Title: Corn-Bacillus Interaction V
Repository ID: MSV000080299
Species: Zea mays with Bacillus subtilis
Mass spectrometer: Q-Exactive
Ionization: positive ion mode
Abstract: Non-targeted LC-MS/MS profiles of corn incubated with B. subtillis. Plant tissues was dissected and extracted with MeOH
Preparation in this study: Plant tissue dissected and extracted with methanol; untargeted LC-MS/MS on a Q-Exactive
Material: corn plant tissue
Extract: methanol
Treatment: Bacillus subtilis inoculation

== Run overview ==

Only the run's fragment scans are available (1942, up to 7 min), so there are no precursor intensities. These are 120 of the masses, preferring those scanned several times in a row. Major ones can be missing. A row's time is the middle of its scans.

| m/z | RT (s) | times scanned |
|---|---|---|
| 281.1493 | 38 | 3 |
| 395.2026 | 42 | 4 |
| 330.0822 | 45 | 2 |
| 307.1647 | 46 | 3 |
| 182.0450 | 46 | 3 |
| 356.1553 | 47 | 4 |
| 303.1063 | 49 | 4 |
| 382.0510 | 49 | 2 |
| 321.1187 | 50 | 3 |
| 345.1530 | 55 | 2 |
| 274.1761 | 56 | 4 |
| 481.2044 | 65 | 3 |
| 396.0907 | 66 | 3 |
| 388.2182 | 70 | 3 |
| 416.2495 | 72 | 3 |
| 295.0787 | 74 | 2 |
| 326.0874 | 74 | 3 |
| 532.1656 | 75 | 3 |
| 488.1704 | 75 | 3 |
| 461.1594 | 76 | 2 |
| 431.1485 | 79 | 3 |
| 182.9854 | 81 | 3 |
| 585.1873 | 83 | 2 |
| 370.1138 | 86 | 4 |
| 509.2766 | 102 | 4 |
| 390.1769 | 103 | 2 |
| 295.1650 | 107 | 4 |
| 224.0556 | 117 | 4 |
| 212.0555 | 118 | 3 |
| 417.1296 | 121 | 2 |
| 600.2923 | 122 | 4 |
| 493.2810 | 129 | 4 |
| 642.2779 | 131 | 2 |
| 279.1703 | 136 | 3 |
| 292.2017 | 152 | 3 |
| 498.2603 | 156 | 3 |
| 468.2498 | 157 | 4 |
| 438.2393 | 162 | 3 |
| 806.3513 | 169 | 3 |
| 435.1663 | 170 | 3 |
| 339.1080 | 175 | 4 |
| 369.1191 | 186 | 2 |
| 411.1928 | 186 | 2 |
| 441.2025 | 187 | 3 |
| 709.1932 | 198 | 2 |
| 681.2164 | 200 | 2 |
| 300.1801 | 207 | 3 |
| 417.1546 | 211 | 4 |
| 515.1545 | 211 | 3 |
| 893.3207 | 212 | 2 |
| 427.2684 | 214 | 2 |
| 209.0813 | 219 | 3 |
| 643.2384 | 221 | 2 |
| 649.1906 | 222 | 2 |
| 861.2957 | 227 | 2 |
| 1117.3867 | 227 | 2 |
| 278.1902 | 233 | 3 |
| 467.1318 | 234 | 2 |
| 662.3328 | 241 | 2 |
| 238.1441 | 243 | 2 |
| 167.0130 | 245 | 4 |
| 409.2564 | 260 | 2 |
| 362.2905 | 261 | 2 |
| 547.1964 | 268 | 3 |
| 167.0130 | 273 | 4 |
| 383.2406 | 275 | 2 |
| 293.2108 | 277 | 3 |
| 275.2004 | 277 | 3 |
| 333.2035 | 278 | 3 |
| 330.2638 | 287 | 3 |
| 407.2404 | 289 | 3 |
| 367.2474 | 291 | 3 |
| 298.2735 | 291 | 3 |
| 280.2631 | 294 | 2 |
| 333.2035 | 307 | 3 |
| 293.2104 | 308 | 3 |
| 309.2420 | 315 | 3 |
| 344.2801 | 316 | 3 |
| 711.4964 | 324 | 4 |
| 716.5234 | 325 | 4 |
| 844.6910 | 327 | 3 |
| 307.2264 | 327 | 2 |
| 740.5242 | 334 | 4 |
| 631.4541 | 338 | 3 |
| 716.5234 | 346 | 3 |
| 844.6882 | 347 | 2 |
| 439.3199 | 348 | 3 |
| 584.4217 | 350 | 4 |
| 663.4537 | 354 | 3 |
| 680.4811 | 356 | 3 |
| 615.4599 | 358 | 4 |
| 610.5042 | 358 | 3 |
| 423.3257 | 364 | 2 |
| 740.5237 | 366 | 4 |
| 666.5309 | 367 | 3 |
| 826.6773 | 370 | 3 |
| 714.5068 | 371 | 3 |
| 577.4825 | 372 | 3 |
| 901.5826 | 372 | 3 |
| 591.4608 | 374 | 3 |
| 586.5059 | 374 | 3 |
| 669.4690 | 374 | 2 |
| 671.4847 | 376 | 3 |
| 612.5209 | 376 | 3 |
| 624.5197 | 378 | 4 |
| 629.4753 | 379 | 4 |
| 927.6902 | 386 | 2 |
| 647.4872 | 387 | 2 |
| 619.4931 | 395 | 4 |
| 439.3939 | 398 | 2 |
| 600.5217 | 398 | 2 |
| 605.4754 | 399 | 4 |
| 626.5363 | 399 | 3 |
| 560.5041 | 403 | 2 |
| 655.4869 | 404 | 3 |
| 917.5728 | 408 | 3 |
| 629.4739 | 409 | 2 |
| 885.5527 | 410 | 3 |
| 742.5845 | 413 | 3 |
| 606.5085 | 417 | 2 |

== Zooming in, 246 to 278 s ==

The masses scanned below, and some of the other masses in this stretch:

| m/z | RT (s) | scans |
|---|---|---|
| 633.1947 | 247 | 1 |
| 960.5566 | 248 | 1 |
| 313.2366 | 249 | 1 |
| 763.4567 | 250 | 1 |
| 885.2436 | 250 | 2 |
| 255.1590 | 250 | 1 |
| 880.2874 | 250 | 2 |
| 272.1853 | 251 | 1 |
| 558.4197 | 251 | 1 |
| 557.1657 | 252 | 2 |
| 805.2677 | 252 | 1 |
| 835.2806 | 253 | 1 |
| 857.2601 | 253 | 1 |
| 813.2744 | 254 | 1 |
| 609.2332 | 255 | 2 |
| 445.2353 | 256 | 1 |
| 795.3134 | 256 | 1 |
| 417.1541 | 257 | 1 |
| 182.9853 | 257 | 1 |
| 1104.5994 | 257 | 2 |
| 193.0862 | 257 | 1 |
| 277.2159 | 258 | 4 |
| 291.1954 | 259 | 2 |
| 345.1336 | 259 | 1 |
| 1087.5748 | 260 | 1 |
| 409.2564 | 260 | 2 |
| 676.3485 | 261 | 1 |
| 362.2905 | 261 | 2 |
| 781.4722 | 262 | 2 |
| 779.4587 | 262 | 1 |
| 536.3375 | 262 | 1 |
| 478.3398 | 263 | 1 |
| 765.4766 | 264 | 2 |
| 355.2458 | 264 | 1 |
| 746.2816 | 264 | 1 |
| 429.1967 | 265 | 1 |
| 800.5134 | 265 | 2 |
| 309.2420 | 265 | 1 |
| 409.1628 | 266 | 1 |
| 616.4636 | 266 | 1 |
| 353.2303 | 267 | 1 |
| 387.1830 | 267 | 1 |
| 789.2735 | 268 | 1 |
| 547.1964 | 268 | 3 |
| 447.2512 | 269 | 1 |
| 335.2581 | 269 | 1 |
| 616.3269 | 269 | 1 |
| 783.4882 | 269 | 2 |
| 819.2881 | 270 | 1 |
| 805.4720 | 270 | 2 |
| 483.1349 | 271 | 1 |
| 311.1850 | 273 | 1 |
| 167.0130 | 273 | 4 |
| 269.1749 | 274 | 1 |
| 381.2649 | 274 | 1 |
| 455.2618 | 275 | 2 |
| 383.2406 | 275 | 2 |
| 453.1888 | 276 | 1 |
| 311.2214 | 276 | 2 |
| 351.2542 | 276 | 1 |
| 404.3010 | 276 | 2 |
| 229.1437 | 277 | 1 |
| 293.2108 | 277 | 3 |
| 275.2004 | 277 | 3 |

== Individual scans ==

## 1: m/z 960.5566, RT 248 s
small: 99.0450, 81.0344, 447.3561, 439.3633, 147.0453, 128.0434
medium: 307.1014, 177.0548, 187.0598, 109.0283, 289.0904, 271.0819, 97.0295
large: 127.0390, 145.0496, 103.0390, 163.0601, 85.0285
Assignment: Best ion formula, uncertain: C48H82NO18+.
Fragment ions: 307.1014 = C12H19O9+; 289.0904 = C12H17O8+; 271.0819 = C12H15O7+; 187.0598 = C8H11O5+; 177.0548 = C10H9O3+; 163.0601 = C6H11O5+; 145.0496 = C6H9O4+; 127.0390 = C6H7O3+; 109.0283 = C6H5O2+; 103.0390 = C4H7O3+; 99.0450 = C5H7O2+; 97.0295 = C5H5O2+; 85.0285 = C4H5O2+; 81.0344 = C5H5O+

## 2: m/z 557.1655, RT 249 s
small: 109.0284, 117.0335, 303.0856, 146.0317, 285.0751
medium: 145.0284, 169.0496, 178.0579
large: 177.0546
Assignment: Composition C28H29O12+; not identified further. Class: Cinnamic acids and derivatives.
Fragment ions: 177.0546 = C10H9O3+; 169.0496 = C8H9O4+; 145.0284 = C9H5O2+

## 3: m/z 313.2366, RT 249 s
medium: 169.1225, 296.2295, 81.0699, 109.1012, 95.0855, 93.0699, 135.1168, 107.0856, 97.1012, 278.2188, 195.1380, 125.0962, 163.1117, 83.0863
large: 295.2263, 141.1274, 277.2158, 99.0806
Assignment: Composition C18H33O4+; not identified further.
Fragment ions: 295.2263 = C18H31O3+ loss of H2O; 277.2158 = C18H29O2+ loss of 2 H2O; 195.1380 = C12H19O2+; 169.1225 = C10H17O2+; 163.1117 = C11H15O+; 141.1274 = C9H17O+; 135.1168 = C10H15+; 125.0962 = C8H13O+; 109.1012 = C8H13+; 107.0856 = C8H11+; 99.0806 = C6H11O+; 97.1012 = C7H13+; 95.0855 = C7H11+; 93.0699 = C7H9+; 83.0863 = C6H11+; 81.0699 = C6H9+

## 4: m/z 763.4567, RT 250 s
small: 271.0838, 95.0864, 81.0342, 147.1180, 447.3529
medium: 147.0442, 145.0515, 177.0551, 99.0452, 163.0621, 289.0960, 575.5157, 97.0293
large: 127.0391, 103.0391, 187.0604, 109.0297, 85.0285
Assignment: Composition C42H67O12+; not identified further.
Fragment ions: 187.0604 = C8H11O5+; 177.0551 = C10H9O3+; 147.0442 = C9H7O2+; 127.0391 = C6H7O3+; 103.0391 = C4H7O3+; 97.0293 = C5H5O2+; 95.0864 = C7H11+; 85.0285 = C4H5O2+; 81.0342 = C5H5O+

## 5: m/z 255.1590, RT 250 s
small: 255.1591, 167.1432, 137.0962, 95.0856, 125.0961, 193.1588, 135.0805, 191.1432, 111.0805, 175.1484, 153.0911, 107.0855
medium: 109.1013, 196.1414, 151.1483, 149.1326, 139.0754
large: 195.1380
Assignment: Likely formula C14H22O4 ([M+H]+, ion C14H23O4+).
Fragment ions: 255.1591 = precursor; 195.1380 = C12H19O2+ loss of C2H4O2; 167.1432 = C11H19O+ loss of C3H4O3; 151.1483 = C11H19+; 149.1326 = C11H17+; 139.0754 = C8H11O2+; 137.0962 = C9H13O+; 125.0961 = C8H13O+; 109.1013 = C8H13+; 95.0856 = C7H11+

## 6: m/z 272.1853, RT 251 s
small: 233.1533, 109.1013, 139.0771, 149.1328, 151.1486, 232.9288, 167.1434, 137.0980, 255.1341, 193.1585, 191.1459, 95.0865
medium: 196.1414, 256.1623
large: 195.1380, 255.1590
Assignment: Elutes with scan 5, and together they fit one molecule, C14H22O4, as [M+H]+ there and [M+NH4]+ here. That would make the ion C14H26NO4+.
Fragment ions: 255.1590 = C14H23O4+ loss of NH3; 195.1380 = C12H19O2+ loss of C2H7NO2; 151.1486 = C11H19+; 149.1328 = C11H17+; 109.1013 = C8H13+
Chance of each structure for C14H22O4 [M+NH4]+: 17% CCC1(C(C)C)OC(=O)C(=C(C)OC(C)=O)C1C; 6% CC(C)(C)CC(C)(C)C1=CC(=O)OC1CC(=O)O; 5% CCC1(CC)OC(=O)C(=C(C)OC(C)=O)C1(C)C; 72% other

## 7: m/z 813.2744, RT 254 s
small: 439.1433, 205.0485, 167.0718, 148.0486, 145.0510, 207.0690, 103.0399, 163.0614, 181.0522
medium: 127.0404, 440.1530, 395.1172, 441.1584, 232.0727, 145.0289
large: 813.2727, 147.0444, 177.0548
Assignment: By mass alone: 103.0399 C4H7O3+. No confident formula. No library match.

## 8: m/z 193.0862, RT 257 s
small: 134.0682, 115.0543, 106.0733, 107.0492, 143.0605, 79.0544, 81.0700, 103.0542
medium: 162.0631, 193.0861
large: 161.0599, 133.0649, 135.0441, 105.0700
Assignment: Sinapyl alcohol, C11H14O4, [M+H-H2O]+, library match (level 2). SMILES COc1cc(C=CCO)cc(OC)c1O. Belongs to Benzenoids > Phenols.
Fragment ions: 193.0861 = precursor; 161.0599 = C10H9O2+ loss of CH4O; 135.0441 = C8H7O2+ loss of C3H6O; 133.0649 = C9H9O+ loss of C2H4O2; 115.0543 = C9H7+ loss of C2H6O3; 105.0700 = C8H9+ loss of C3H4O3; 103.0542 = C8H7+ loss of C3H6O3; 81.0700 = C6H9+; 79.0544 = C6H7+

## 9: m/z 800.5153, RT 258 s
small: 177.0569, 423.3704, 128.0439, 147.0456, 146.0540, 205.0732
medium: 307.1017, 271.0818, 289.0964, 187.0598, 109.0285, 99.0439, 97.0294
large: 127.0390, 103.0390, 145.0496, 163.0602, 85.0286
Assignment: Likely formula C42H70O13 ([M+NH4]+, ion C42H74NO13+).
Fragment ions: 307.1017 = C12H19O9+; 271.0818 = C12H15O7+; 187.0598 = C8H11O5+; 163.0602 = C6H11O5+; 145.0496 = C6H9O4+; 127.0390 = C6H7O3+; 109.0285 = C6H5O2+; 103.0390 = C4H7O3+; 99.0439 = C5H7O2+; 97.0294 = C5H5O2+; 85.0286 = C4H5O2+

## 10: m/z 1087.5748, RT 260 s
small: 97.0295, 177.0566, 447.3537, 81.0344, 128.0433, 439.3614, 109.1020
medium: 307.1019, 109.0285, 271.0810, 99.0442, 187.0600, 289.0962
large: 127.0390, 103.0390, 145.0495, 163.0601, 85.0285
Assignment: By mass alone: 103.0390 C4H7O3+, 85.0285 C4H5O2+, 81.0344 C5H5O+. No confident formula. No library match.

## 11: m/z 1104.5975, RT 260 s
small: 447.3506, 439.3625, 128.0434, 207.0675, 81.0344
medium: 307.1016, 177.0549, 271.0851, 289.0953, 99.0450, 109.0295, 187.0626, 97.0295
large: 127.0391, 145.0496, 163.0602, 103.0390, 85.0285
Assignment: By mass alone: 103.0390 C4H7O3+, 99.0450 C5H7O2+, 85.0285 C4H5O2+. No confident formula. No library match. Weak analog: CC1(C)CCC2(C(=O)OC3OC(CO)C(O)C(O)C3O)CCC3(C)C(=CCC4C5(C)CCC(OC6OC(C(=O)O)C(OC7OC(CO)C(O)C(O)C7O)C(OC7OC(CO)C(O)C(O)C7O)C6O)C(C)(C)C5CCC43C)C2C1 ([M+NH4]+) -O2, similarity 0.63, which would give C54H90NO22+.

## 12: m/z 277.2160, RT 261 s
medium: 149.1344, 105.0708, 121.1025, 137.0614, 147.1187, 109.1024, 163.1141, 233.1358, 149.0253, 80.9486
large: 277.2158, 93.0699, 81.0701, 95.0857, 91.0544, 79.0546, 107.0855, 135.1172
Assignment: Composition C18H29O2+; not identified further.

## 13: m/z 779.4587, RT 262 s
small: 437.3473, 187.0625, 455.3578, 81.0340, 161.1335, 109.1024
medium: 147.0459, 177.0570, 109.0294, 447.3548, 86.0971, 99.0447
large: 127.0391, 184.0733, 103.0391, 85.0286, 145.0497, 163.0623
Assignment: By mass alone: 161.1335 C12H17+, 109.0294 C6H5O2+, 103.0391 C4H7O3+, 99.0447 C5H7O2+, 86.0971 C5H12N+, 85.0286 C4H5O2+, 81.0340 C5H5O+. No confident formula. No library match.

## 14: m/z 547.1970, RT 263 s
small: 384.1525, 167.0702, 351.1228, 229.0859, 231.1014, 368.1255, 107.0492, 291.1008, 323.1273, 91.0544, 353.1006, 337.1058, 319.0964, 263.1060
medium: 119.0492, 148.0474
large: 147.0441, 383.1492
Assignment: Likely formula C31H30O9 ([M+H]+, ion C31H31O9+).
Fragment ions: 383.1492 = C22H23O6+; 351.1228 = C21H19O5+; 323.1273 = C20H19O4+; 291.1008 = C19H15O3+; 231.1014 = C14H15O3+; 229.0859 = C14H13O3+; 167.0702 = C9H11O3+; 147.0441 = C9H7O2+; 119.0492 = C8H7O+; 107.0492 = C7H7O+

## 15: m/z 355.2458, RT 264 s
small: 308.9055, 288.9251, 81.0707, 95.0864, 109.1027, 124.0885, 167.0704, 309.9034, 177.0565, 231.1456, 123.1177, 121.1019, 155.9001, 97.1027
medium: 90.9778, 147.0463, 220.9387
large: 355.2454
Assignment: Composition C18H36NaO5+; not identified further. This ion alone may not settle the call.

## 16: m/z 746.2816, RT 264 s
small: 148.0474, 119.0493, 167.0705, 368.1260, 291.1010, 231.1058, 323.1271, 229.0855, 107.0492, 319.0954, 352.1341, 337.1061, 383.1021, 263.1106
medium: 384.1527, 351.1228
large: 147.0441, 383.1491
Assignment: Likely formula C40H40O13 ([M+NH4]+, ion C40H44NO13+).
Fragment ions: 383.1491 = C22H23O6+; 351.1228 = C21H19O5+; 323.1271 = C20H19O4+; 291.1010 = C19H15O3+; 229.0855 = C14H13O3+; 167.0705 = C9H11O3+; 147.0441 = C9H7O2+; 119.0493 = C8H7O+; 107.0492 = C7H7O+

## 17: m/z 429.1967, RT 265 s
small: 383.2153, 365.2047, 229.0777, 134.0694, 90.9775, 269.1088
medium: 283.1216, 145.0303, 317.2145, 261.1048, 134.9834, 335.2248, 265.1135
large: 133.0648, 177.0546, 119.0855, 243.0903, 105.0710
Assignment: By mass alone: 119.0855 C9H11+. No confident formula. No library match.

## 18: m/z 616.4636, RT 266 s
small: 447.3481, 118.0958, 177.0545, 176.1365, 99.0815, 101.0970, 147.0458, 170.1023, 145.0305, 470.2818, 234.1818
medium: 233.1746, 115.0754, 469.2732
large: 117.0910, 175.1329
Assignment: PPG (10), CC(O)COC(C)COC(C)COC(C)COC(C)COC(C)COC(C)COC(C)COC(C)COC(C)CO or a close isomer (C30H62O11, [M+NH4]+).
Fragment ions: 233.1746 = C12H25O4+; 177.0545 = C10H9O3+; 175.1329 = C9H19O3+; 117.0910 = C6H13O2+; 115.0754 = C6H11O2+; 101.0970 = C6H13O+
Chance of each structure for C30H62O11 [M+NH4]+: 47% PPG (10), CC(O)COC(C)COC(C)COC(C)COC(C)COC(C)COC(C)COC(C)COC(C)COC(C)CO; 10% CC(O)COC(C)COC(C)COC(C)COC(C)COCC(C)OCC(C)OCC(C)OCC(C)OCC(C)O; 43% other

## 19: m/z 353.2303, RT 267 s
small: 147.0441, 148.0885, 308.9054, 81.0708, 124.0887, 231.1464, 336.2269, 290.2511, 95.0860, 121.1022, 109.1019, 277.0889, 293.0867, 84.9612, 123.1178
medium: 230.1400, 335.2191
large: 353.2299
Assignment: Best ion formula, uncertain: C18H34NaO5+.

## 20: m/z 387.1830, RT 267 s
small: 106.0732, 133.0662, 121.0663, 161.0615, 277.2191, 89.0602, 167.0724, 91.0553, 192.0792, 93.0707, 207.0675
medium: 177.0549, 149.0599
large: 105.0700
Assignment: Best ion formula, uncertain: C20H24FN4O3+.
Fragment ions: 177.0549 = C10H9O3+; 161.0615 = C7H10FO3+; 149.0599 = C9H9O2+; 133.0662 = C6H10FO2+; 121.0663 = C5H10FO2+; 105.0700 = C8H9+

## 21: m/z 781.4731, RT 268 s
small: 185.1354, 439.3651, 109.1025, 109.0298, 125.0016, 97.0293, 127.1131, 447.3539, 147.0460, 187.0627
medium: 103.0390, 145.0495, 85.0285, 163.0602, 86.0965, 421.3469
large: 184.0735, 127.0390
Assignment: By mass alone: 103.0390 C4H7O3+, 97.0293 C5H5O2+, 86.0965 C5H12N+, 85.0285 C4H5O2+. No confident formula. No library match.

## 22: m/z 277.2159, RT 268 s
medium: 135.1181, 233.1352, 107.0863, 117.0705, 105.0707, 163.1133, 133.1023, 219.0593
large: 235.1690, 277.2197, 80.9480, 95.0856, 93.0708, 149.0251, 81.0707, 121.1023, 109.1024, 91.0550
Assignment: Precursor loses C3H6 to 235.1690. By mass alone: 117.0705 C9H9+, 107.0863 C8H11+, 105.0707 C8H9+, 95.0856 C7H11+, 93.0708 C7H9+, 91.0550 C7H7+, 81.0707 C6H9+. Commonly read as 91.0550 (benzyl or tropylium), though other structures fit. No confident formula. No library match.

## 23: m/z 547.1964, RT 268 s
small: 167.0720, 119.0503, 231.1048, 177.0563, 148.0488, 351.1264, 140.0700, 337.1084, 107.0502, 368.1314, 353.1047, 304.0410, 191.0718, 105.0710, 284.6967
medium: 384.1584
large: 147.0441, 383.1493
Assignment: Best ion formula, uncertain: C31H31O9+. This scan alone may not settle the call.
Fragment ions: 384.1584 = C22H24O6+•; 383.1493 = C22H23O6+; 147.0441 = C9H7O2+

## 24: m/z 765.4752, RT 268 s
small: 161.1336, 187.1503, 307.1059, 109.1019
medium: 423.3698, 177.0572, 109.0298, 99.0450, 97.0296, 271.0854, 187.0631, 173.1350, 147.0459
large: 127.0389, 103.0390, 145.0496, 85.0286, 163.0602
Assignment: Comes out with scan 9, and the two masses fit one molecule, C42H70O13, as [M+NH4]+ there and [M+H-H2O]+ here. That would make the ion C42H69O12+.
Fragment ions: 163.0602 = C6H11O5+; 161.1336 = C12H17+; 145.0496 = C6H9O4+; 127.0389 = C6H7O3+; 109.1019 = C8H13+; 103.0390 = C4H7O3+; 99.0450 = C5H7O2+; 85.0286 = C4H5O2+

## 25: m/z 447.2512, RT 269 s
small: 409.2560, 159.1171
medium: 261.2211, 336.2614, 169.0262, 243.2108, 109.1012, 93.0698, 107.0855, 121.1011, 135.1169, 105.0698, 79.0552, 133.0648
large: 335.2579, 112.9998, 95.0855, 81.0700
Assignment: Likely formula C22H39O7P ([M+H]+, ion C22H40O7P+). Class: Glycerophospholipids.
Fragment ions: 335.2579 = C21H35O3+; 261.2211 = C18H29O+; 243.2108 = C18H27+; 169.0262 = C4H10O5P+; 159.1171 = C12H15+; 135.1169 = C10H15+; 133.0648 = C9H9O+; 121.1011 = C9H13+; 112.9998 = CH6O4P+; 109.1012 = C8H13+; 107.0855 = C8H11+; 105.0698 = C8H9+; 95.0855 = C7H11+; 93.0698 = C7H9+; 81.0700 = C6H9+; 79.0552 = C6H7+
Chance of each structure for C22H39O7P [M+H]+: 11% CCC=CCC=CCC=CCCCCCCCC(=O)OCC(O)COP(=O)(O)OC (in silico); 4% CCC=CCC=CCC=CCCCCCCCC(=O)OC(CO)COP(=O)(O)OC (in silico); 85% other

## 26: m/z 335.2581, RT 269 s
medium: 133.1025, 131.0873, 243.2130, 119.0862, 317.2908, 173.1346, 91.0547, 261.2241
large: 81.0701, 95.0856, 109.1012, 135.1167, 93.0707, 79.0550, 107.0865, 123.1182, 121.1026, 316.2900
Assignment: Ranked ion formulas (unconfirmed): C21H35O3+, score 0.76. Under C21H35O3+: assigned ions: 135.1167 C10H15+, 119.0862 C9H11+, 109.1012 C8H13+, 107.0865 C8H11+, 95.0856 C7H11+, 93.0707 C7H9+, 91.0547 C7H7+, 81.0701 C6H9+, 79.0550 C6H7+. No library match.

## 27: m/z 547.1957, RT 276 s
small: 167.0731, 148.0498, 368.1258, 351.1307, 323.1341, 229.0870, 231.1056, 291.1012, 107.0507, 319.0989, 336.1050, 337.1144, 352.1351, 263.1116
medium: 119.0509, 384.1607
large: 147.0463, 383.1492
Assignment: Best ion formula, uncertain: C31H31O9+. This scan alone may not settle the call. Much of the strong signal is not assigned to this ion.

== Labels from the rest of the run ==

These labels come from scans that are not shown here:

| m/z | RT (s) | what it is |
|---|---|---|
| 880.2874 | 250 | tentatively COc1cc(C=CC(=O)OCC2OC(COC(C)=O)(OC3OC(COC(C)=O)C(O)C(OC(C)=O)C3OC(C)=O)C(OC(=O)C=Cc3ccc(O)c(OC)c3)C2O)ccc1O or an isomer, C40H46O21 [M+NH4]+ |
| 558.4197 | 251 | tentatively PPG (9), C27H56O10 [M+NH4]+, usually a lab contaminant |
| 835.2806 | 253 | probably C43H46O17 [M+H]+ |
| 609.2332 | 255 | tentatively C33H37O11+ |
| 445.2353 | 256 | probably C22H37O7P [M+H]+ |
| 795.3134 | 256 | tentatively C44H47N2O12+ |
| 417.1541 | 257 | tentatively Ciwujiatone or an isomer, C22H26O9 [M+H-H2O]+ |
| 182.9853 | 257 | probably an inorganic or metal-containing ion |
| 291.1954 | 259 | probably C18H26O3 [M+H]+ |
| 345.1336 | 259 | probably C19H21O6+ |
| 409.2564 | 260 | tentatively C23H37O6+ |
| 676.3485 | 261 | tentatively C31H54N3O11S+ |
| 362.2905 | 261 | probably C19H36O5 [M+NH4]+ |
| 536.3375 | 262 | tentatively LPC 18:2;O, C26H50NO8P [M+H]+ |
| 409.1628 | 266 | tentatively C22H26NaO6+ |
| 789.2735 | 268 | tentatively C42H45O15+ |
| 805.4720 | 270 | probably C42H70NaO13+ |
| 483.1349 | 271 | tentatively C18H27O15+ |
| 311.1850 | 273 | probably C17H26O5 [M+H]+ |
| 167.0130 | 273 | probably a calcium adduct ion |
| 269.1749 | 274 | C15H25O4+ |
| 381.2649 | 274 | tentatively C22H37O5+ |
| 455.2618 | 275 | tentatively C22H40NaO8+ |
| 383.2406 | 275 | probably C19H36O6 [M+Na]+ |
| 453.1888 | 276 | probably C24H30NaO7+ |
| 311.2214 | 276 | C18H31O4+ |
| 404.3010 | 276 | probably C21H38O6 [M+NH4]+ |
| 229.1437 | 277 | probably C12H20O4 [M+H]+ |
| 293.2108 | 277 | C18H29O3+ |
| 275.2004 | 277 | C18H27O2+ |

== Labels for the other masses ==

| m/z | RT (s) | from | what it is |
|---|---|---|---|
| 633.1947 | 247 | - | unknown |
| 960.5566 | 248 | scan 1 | tentatively C48H82NO18+ |
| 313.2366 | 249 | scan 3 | C18H33O4+ |
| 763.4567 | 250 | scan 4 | C42H67O12+ |
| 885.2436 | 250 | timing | probably [M+Na]+ of the molecule that gives 880.2874 (C40H46O21) |
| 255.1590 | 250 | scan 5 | probably C14H22O4 [M+H]+ |
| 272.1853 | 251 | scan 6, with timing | probably [M+NH4]+ of the molecule that gives 255.1590 (C14H22O4) |
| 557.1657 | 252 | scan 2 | C28H29O12+ |
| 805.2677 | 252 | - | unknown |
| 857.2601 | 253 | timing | probably [M+Na]+ of the molecule that gives 835.2806 (C43H46O17) |
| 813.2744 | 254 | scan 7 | unknown |
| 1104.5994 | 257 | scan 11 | unknown |
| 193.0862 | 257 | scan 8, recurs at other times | putatively Sinapyl alcohol, C11H14O4 [M+H-H2O]+ (perhaps background, or a peak's tail) |
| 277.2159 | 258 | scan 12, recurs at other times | probably C18H29O2+ (perhaps background, or a peak's tail) |
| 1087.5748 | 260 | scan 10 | unknown |
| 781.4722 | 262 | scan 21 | unknown |
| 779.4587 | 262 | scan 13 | unknown |
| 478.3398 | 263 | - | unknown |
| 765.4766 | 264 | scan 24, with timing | probably [M+H-H2O]+ of the molecule that gives 800.5134 (C42H70O13) |
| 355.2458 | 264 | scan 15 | probably C18H36NaO5+ |
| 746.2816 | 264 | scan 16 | probably C40H40O13 [M+NH4]+ |
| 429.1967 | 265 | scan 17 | unknown |
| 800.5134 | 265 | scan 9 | probably C42H70O13 [M+NH4]+ |
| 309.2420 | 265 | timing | probably [M+H-2H2O]+ of the molecule that gives 362.2905 (C19H36O5) |
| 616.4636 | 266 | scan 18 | PPG (10) or an isomer, C30H62O11 [M+NH4]+, usually a lab contaminant |
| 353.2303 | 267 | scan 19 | tentatively C18H34NaO5+ |
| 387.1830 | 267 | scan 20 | tentatively C20H24FN4O3+ |
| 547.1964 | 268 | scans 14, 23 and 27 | probably C31H30O9 [M+H]+ |
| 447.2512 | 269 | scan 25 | probably C22H39O7P [M+H]+ |
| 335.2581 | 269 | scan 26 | unknown |
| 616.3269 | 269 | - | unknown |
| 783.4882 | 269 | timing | probably [M+H]+ of the molecule that gives 800.5134 (C42H70O13) |
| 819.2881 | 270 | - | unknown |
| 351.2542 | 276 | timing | probably [M+H-2H2O]+ of the molecule that gives 404.3010 (C21H38O6) |

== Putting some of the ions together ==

- At 250 s, 2 masses probably come from one molecule, C14H22O4: 255.1590 [M+H]+ and 272.1853 [M+NH4]+.
- At 250 s, 2 masses probably come from one molecule, tentatively COc1cc(C=CC(=O)OCC2OC(COC(C)=O)(OC3OC(COC(C)=O)C(O)C(OC(C)=O)C3OC(C)=O)C(OC(=O)C=Cc3ccc(O)c(OC)c3)C2O)ccc1O or an isomer (C40H46O21): 880.2874 [M+NH4]+ and 885.2436 [M+Na]+.
- At 253 s, 2 masses probably come from one molecule, C43H46O17: 835.2806 [M+H]+ and 857.2601 [M+Na]+.
- At 261 s, 2 masses probably come from one molecule, C19H36O5: 362.2905 [M+NH4]+ and 309.2420 [M+H-2H2O]+.
- At 265 s, 3 masses probably come from one molecule, C42H70O13: 800.5134 [M+NH4]+, 783.4882 [M+H]+ and 765.4766 [M+H-H2O]+.
- At 276 s, 2 masses probably come from one molecule, C21H38O6: 404.3010 [M+NH4]+ and 351.2542 [M+H-2H2O]+.